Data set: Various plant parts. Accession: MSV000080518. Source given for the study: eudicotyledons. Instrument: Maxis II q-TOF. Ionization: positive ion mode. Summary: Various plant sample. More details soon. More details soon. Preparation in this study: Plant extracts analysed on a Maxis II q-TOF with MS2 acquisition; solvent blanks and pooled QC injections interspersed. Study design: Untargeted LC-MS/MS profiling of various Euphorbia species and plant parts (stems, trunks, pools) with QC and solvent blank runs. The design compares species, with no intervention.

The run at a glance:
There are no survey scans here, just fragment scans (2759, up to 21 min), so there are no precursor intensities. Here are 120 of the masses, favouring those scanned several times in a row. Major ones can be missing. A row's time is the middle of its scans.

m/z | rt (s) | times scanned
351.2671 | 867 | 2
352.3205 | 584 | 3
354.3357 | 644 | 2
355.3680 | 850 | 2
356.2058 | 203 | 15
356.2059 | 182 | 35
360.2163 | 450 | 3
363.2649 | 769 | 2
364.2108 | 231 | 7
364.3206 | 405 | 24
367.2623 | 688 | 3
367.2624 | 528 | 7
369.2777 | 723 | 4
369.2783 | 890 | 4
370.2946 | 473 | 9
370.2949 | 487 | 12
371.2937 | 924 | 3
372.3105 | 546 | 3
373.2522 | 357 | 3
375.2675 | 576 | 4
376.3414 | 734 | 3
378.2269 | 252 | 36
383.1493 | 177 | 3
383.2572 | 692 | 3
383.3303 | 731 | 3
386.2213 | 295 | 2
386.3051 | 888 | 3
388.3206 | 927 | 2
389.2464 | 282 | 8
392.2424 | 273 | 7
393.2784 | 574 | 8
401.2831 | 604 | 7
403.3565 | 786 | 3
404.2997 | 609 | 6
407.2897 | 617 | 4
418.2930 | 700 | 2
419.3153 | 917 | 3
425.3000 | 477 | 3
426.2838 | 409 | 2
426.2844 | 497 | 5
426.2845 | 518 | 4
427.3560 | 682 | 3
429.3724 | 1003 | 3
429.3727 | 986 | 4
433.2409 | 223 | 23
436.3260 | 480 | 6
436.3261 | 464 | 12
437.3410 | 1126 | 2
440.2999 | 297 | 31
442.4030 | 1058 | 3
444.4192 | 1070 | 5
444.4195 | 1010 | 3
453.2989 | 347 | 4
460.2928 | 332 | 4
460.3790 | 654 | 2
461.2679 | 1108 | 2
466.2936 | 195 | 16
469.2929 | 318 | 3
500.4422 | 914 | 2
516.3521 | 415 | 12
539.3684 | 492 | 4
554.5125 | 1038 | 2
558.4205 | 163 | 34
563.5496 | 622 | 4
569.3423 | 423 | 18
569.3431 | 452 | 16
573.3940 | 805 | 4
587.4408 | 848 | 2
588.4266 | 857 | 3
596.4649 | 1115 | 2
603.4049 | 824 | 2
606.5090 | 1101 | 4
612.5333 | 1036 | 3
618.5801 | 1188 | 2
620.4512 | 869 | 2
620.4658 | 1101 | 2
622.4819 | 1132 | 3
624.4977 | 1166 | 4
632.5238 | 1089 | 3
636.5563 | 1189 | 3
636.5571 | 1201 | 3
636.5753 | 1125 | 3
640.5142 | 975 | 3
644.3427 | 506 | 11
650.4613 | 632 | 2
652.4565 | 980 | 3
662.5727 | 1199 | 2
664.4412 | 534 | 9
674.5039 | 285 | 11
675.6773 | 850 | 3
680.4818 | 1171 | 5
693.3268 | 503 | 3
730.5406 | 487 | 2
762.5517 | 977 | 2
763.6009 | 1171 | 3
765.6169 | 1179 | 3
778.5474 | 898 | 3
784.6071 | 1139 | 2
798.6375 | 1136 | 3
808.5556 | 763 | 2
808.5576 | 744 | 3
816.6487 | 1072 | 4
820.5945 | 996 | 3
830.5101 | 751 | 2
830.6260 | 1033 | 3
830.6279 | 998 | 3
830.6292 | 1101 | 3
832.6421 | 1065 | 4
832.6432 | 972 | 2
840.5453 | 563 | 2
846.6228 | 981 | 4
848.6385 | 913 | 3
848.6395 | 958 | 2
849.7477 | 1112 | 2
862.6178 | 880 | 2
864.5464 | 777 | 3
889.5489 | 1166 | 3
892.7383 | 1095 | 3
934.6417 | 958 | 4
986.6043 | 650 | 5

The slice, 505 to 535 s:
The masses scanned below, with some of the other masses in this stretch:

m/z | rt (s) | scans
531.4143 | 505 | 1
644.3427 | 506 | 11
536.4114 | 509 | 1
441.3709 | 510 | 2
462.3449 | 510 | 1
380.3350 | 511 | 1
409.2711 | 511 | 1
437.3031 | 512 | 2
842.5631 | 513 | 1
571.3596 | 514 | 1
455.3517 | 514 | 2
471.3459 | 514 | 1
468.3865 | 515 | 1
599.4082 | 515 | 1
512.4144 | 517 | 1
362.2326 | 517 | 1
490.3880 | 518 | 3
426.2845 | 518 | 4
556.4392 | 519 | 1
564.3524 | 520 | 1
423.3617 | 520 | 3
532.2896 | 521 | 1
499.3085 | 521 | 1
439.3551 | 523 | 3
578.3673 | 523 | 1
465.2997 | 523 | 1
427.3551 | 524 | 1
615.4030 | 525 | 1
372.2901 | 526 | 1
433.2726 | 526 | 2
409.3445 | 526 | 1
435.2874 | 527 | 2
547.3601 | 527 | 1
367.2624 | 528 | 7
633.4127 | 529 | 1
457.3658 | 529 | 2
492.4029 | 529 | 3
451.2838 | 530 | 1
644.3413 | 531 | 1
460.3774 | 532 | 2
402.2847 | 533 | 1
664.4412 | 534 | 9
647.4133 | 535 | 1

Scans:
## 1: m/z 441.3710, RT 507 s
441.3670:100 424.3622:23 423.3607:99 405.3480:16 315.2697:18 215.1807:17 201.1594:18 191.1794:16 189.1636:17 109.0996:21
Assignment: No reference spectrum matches. Formula candidates: C30H49O2+ 0.81. Under C30H49O2+: peaks explained: 423.3607 C30H47O+, 191.1794 C14H23+, 189.1636 C14H21+. Losses from the precursor: H2O to 423.3607.

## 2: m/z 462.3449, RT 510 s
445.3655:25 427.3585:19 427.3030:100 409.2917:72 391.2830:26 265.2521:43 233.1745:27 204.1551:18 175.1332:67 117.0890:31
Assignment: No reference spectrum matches. No formula scored well.

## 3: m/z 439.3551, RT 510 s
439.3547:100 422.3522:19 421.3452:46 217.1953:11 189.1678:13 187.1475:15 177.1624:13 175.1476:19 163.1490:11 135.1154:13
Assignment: Ion formula C30H47O2+; adduct and structure open.

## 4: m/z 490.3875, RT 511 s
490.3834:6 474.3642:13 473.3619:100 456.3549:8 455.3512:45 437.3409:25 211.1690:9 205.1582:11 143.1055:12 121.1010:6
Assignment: Ion formula C30H52NO4+; adduct and structure open. Estimated probability 0.99.
Fragment ions:
143.1055 C8H15O2+
205.1582 C14H21O+
211.1690 C13H23O2+
437.3409 C30H45O2+ (loss of 2 H2O + NH3)
455.3512 C30H47O3+ (loss of H2O + NH3)
473.3619 C30H49O4+ (loss of NH3)
490.3834 C30H52NO4+ (precursor)

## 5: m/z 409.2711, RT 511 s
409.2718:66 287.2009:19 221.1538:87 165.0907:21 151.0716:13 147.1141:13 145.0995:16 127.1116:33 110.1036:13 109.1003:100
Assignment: Tentative composition C27H37O3+. This scan alone may not settle the call. Estimated probability 0.88.
Fragment ions:
109.1003 C8H13+
127.1116 C8H15O+
165.0907 C10H13O2+
221.1538 C14H21O2+
287.2009 C19H27O2+
409.2718 C27H37O3+ (precursor)

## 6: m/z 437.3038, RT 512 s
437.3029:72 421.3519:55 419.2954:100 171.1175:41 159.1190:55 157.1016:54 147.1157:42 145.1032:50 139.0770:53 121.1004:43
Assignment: Tentative composition C27H42NaO3+. This ion alone may not settle the call.

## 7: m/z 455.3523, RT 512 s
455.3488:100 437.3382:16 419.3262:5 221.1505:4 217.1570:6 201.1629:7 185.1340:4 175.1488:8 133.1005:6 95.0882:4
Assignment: C30H47O3+; most likely C30H46O3 as [M+H]+. No structure assigned.

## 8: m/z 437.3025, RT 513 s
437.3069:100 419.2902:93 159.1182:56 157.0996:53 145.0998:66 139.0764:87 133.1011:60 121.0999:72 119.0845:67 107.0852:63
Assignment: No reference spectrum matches. No formula scored well. Losses from the precursor: H2O to 419.2902. By mass alone: 119.0845 C9H11+, 107.0852 C8H11+.

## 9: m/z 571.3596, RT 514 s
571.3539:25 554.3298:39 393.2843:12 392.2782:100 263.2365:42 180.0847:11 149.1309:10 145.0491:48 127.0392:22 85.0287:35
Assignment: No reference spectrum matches. No formula scored well. By mass alone: 127.0392 C6H7O3+, 85.0287 C4H5O2+.

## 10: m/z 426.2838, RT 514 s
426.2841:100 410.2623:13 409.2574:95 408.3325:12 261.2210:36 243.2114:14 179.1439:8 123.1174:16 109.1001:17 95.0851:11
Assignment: Tentative composition C23H40NO6+. Estimated probability 0.79.
Fragment ions:
95.0851 C7H11+
109.1001 C8H13+
261.2210 C18H29O+
409.2574 C23H37O6+ (loss of NH3)
426.2841 C23H40NO6+ (precursor)

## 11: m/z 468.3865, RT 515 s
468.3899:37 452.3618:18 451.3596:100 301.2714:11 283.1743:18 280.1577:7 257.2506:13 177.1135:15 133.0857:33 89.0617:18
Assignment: C24H54NO7+; most likely C24H50O7 as [M+NH4]+. No structure assigned. Estimated probability 0.94.
Candidates for C24H50O7 [M+NH4]+, with the chance of each:
Hexaethylene glycol monododecyl ether, CCCCCCCCCCCCOCCOCCOCCOCCOCCOCCO (0.53)
none of these (0.47)
Fragment ions:
283.1743 C12H27O7+
451.3596 C24H51O7+ (loss of NH3)
468.3899 C24H54NO7+ (precursor)

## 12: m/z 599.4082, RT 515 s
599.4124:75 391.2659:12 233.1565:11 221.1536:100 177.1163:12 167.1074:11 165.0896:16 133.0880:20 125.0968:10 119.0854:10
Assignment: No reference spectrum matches. No formula scored well. By mass alone: 119.0854 C9H11+.

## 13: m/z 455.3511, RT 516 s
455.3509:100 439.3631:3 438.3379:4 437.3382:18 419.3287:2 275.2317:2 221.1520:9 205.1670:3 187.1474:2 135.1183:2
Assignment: Ion formula C30H47O3+; adduct and structure open. Estimated probability 0.99.
Fragment ions:
187.1474 C14H19+
221.1520 C14H21O2+
419.3287 C30H43O+ (loss of 2 H2O)
437.3382 C30H45O2+ (loss of H2O)
455.3509 C30H47O3+ (precursor)

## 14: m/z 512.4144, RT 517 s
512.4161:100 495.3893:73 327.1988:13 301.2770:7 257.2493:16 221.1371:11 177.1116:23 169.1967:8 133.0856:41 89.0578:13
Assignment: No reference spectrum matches. No formula scored well.

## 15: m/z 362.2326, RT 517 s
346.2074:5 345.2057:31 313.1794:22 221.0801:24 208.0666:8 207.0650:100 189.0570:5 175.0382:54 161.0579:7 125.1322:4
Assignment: Tentative composition C21H32NO4+. Estimated probability 0.87.
Fragment ions:
125.1322 C9H17+
175.0382 C10H7O3+
207.0650 C11H11O4+
221.0801 C12H13O4+
313.1794 C20H25O3+
345.2057 C21H29O4+ (loss of NH3)

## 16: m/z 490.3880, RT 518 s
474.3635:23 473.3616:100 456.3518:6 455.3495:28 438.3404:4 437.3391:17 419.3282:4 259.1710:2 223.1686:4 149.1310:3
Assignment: C30H52NO4+; most likely C30H48O4 as [M+NH4]+. No structure assigned. Estimated probability 0.96.
Fragment ions:
223.1686 C14H23O2+
437.3391 C30H45O2+ (loss of 2 H2O + NH3)
455.3495 C30H47O3+ (loss of H2O + NH3)
473.3616 C30H49O4+ (loss of NH3)

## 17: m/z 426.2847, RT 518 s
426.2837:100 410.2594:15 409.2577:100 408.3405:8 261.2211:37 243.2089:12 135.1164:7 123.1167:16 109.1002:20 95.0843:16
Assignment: Tentative composition C23H40NO6+. Estimated probability 0.79.
Fragment ions:
95.0843 C7H11+
109.1002 C8H13+
243.2089 C18H27+
261.2211 C18H29O+
409.2577 C23H37O6+ (loss of NH3)
426.2837 C23H40NO6+ (precursor)

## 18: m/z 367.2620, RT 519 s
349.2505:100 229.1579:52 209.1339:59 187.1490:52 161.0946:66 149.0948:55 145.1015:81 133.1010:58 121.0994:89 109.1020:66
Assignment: Ion formula C25H35O2+; adduct and structure open. Estimated probability 0.99.
Candidates, with the chance of each:
CC(C=O)=CC=CC=C(C)C=CC=C(C)C=CC1C(C)=CC(O)CC1(C)C as [M+H]+ (0.19)
CC(C=O)=CC=CC=C(C)C=CC=C(C)C=CC1(O)C(C)(C)CCCC1(C)O as [M+H-H2O]+ (0.08)
none of these (0.73)
Fragment ions:
145.1015 C11H13+
149.0948 C10H13O+
161.0946 C11H13O+
229.1579 C16H21O+
349.2505 C25H33O+ (loss of H2O)

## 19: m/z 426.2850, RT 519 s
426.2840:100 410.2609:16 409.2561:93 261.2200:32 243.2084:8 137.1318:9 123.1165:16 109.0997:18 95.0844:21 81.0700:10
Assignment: Tentative composition C23H40NO6+. Estimated probability 0.79.
Fragment ions:
81.0700 C6H9+
95.0844 C7H11+
137.1318 C10H17+
261.2200 C18H29O+
409.2561 C23H37O6+ (loss of NH3)
426.2840 C23H40NO6+ (precursor)

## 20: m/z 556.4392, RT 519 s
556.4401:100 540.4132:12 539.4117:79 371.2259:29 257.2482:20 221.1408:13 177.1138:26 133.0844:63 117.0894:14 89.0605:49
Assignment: Tentative composition C28H62NO9+. This spectrum alone may not be enough to confirm it.

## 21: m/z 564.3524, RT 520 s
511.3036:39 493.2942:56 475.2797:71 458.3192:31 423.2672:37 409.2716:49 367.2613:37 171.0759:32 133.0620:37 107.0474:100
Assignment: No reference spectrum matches. No formula scored well. By mass alone: 171.0759 C7H11N2O3+.

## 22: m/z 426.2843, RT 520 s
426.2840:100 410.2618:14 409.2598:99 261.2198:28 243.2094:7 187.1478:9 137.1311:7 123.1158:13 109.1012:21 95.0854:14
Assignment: Tentative composition C23H40NO6+.

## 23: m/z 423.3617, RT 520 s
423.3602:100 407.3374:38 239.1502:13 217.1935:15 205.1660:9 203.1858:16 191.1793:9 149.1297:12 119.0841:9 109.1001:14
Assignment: Tentative composition C30H47O+.

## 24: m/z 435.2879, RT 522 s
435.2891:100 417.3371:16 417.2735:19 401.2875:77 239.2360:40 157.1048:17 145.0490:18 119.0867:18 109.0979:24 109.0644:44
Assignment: Tentative composition C29H39O3+.

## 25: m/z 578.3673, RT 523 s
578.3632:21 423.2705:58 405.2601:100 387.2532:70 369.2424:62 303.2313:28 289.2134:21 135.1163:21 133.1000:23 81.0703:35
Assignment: Tentative composition C32H52NO8+.

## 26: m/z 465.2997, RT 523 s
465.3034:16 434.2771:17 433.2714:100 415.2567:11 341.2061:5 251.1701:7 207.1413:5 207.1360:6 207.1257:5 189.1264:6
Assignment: Tentative composition C30H41O4+. Estimated probability 0.62.
Fragment ions:
189.1264 C13H17O+
433.2714 C29H37O3+ (loss of CH4O)
465.3034 C30H41O4+ (precursor)

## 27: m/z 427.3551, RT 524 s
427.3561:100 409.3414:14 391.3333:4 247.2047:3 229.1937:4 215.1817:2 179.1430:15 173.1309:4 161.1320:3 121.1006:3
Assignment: Ion formula C29H47O2+; adduct and structure open. Estimated probability 0.90.
Candidates for C29H46O2 [M+H]+, with the chance of each:
CC(C)=CCCC(C)C1CCC2C3CC=C4C(C)(C)C(O)CCC4(C)C3CC(=O)C12C (0.14)
CC(C)=CCCC(C)C1CCC2C3C(O)C=C4C(C)(C)C(=O)CCC4(C)C3CCC12C (0.05)
CC(C)=CCC(O)C(C)C1CCC2C3CC=C4C(C)(C)C(=O)CCC4(C)C3CCC12C (0.04)
none of these (0.77)
Fragment ions:
179.1430 C12H19O+
229.1937 C17H25+
247.2047 C17H27O+
391.3333 C29H43+ (loss of 2 H2O)
427.3561 C29H47O2+ (precursor)

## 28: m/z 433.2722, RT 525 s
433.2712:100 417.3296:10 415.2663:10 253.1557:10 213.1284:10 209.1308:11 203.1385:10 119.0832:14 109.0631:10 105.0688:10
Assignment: Tentative composition C29H37O3+.

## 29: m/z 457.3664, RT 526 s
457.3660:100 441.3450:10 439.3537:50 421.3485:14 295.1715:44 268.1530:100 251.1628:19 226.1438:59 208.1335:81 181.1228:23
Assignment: Ion formula C30H49O3+; adduct and structure open. Much of the strong signal is not assigned to this ion.

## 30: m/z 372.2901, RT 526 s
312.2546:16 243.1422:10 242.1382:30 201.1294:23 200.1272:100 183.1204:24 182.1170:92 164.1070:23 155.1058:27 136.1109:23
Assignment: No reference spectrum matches. No formula scored well. By mass alone: 164.1070 C10H14NO+, 136.1109 C9H14N+.

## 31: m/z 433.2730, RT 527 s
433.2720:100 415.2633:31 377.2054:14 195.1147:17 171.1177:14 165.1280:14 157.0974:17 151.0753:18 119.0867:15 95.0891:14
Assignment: Tentative composition C29H37O3+.

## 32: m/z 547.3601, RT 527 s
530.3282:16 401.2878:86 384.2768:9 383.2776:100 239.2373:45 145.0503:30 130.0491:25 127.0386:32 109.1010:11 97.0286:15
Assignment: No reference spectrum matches. No formula scored well. By mass alone: 145.0503 C7H5N4+, 130.0491 C5H8NO3+, 127.0386 C6H7O3+, 109.1010 C8H13+, 97.0286 C5H5O2+.

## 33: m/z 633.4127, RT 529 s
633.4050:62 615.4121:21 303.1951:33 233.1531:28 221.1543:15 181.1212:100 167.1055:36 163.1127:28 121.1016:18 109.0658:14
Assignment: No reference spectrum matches. No formula scored well.

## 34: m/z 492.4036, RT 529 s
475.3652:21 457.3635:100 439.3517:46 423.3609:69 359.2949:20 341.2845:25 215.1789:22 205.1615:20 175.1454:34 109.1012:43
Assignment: Tentative composition C30H54NO4+. This scan alone may not settle the call.

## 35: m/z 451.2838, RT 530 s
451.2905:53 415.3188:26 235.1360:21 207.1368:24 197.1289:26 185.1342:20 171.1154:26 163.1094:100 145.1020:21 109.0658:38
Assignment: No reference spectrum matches. No formula scored well. By mass alone: 171.1154 C13H15+.

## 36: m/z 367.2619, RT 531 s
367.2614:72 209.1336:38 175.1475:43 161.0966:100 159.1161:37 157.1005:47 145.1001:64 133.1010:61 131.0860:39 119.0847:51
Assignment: Ion formula C25H35O2+; adduct and structure open. Estimated probability 0.99.
Candidates, with the chance of each:
CC(C=O)=CC=CC=C(C)C=CC=C(C)C=CC1C(C)=CC(O)CC1(C)C as [M+H]+ (0.19)
CC(C=O)=CC=CC=C(C)C=CC=C(C)C=CC1(O)C(C)(C)CCCC1(C)O as [M+H-H2O]+ (0.08)
none of these (0.73)
Fragment ions:
119.0847 C9H11+
131.0860 C10H11+
145.1001 C11H13+
157.1005 C12H13+
159.1161 C12H15+
367.2614 C25H35O2+ (precursor)

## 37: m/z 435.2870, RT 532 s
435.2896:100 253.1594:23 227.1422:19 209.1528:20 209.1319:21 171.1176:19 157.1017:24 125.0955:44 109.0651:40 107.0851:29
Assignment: Tentative composition C29H39O3+. This scan alone may not settle the call.

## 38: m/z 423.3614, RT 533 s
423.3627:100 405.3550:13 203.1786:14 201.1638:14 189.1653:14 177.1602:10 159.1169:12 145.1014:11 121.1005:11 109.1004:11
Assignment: Ion formula C30H47O+; adduct and structure open.

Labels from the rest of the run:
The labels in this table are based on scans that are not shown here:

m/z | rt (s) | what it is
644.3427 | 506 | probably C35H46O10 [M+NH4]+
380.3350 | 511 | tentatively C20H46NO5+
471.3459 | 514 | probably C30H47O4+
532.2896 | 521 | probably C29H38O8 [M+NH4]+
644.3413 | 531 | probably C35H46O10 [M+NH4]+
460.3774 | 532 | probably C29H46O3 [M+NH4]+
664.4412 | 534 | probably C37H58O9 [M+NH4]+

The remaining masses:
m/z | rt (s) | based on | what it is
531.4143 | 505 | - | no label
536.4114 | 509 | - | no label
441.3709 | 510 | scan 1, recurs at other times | no label (perhaps background, or a peak's tail)
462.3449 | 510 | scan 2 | no label
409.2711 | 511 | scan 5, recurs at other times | tentatively C27H37O3+ (perhaps background, or a peak's tail)
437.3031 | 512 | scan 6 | tentatively C27H42NaO3+
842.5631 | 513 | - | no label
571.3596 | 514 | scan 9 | no label
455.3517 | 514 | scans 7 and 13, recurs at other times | probably C30H46O3 [M+H]+ (perhaps background, or a peak's tail)
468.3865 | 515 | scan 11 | probably C24H50O7 [M+NH4]+
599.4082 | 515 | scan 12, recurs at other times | no label (perhaps background, or a peak's tail)
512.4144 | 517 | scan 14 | no label
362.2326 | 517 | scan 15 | tentatively C21H32NO4+
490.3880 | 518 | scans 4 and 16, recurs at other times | probably C30H48O4 [M+NH4]+ (perhaps background, or a peak's tail)
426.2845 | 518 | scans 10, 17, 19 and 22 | tentatively C23H40NO6+
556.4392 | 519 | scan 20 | tentatively C28H62NO9+
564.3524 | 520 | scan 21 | no label
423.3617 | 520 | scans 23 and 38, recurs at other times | tentatively C30H47O+ (perhaps background, or a peak's tail)
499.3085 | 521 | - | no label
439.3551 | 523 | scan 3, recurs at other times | probably C30H47O2+ (perhaps background, or a peak's tail)
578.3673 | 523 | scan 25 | tentatively C32H52NO8+
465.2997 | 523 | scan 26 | tentatively C30H41O4+
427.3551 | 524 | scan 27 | C29H47O2+
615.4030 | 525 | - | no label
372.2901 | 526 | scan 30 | no label
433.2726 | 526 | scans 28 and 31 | tentatively C29H37O3+
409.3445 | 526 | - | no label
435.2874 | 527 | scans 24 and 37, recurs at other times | tentatively C29H39O3+ (perhaps background, or a peak's tail)
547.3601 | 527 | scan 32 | no label
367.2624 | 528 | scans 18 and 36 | C25H35O2+
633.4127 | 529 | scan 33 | no label
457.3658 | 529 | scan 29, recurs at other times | probably C30H49O3+ (the spectrum may be mixed) (perhaps background, or a peak's tail)
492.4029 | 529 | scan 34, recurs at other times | tentatively C30H54NO4+ (perhaps background, or a peak's tail)
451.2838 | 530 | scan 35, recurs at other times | no label (perhaps background, or a peak's tail)
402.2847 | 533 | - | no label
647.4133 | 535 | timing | probably [M+H]+ of the molecule that gives 664.4412 (C37H58O9)

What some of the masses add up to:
- At 534 s, 2 masses probably come from one molecule, C37H58O9: 664.4412 [M+NH4]+ and 647.4133 [M+H]+.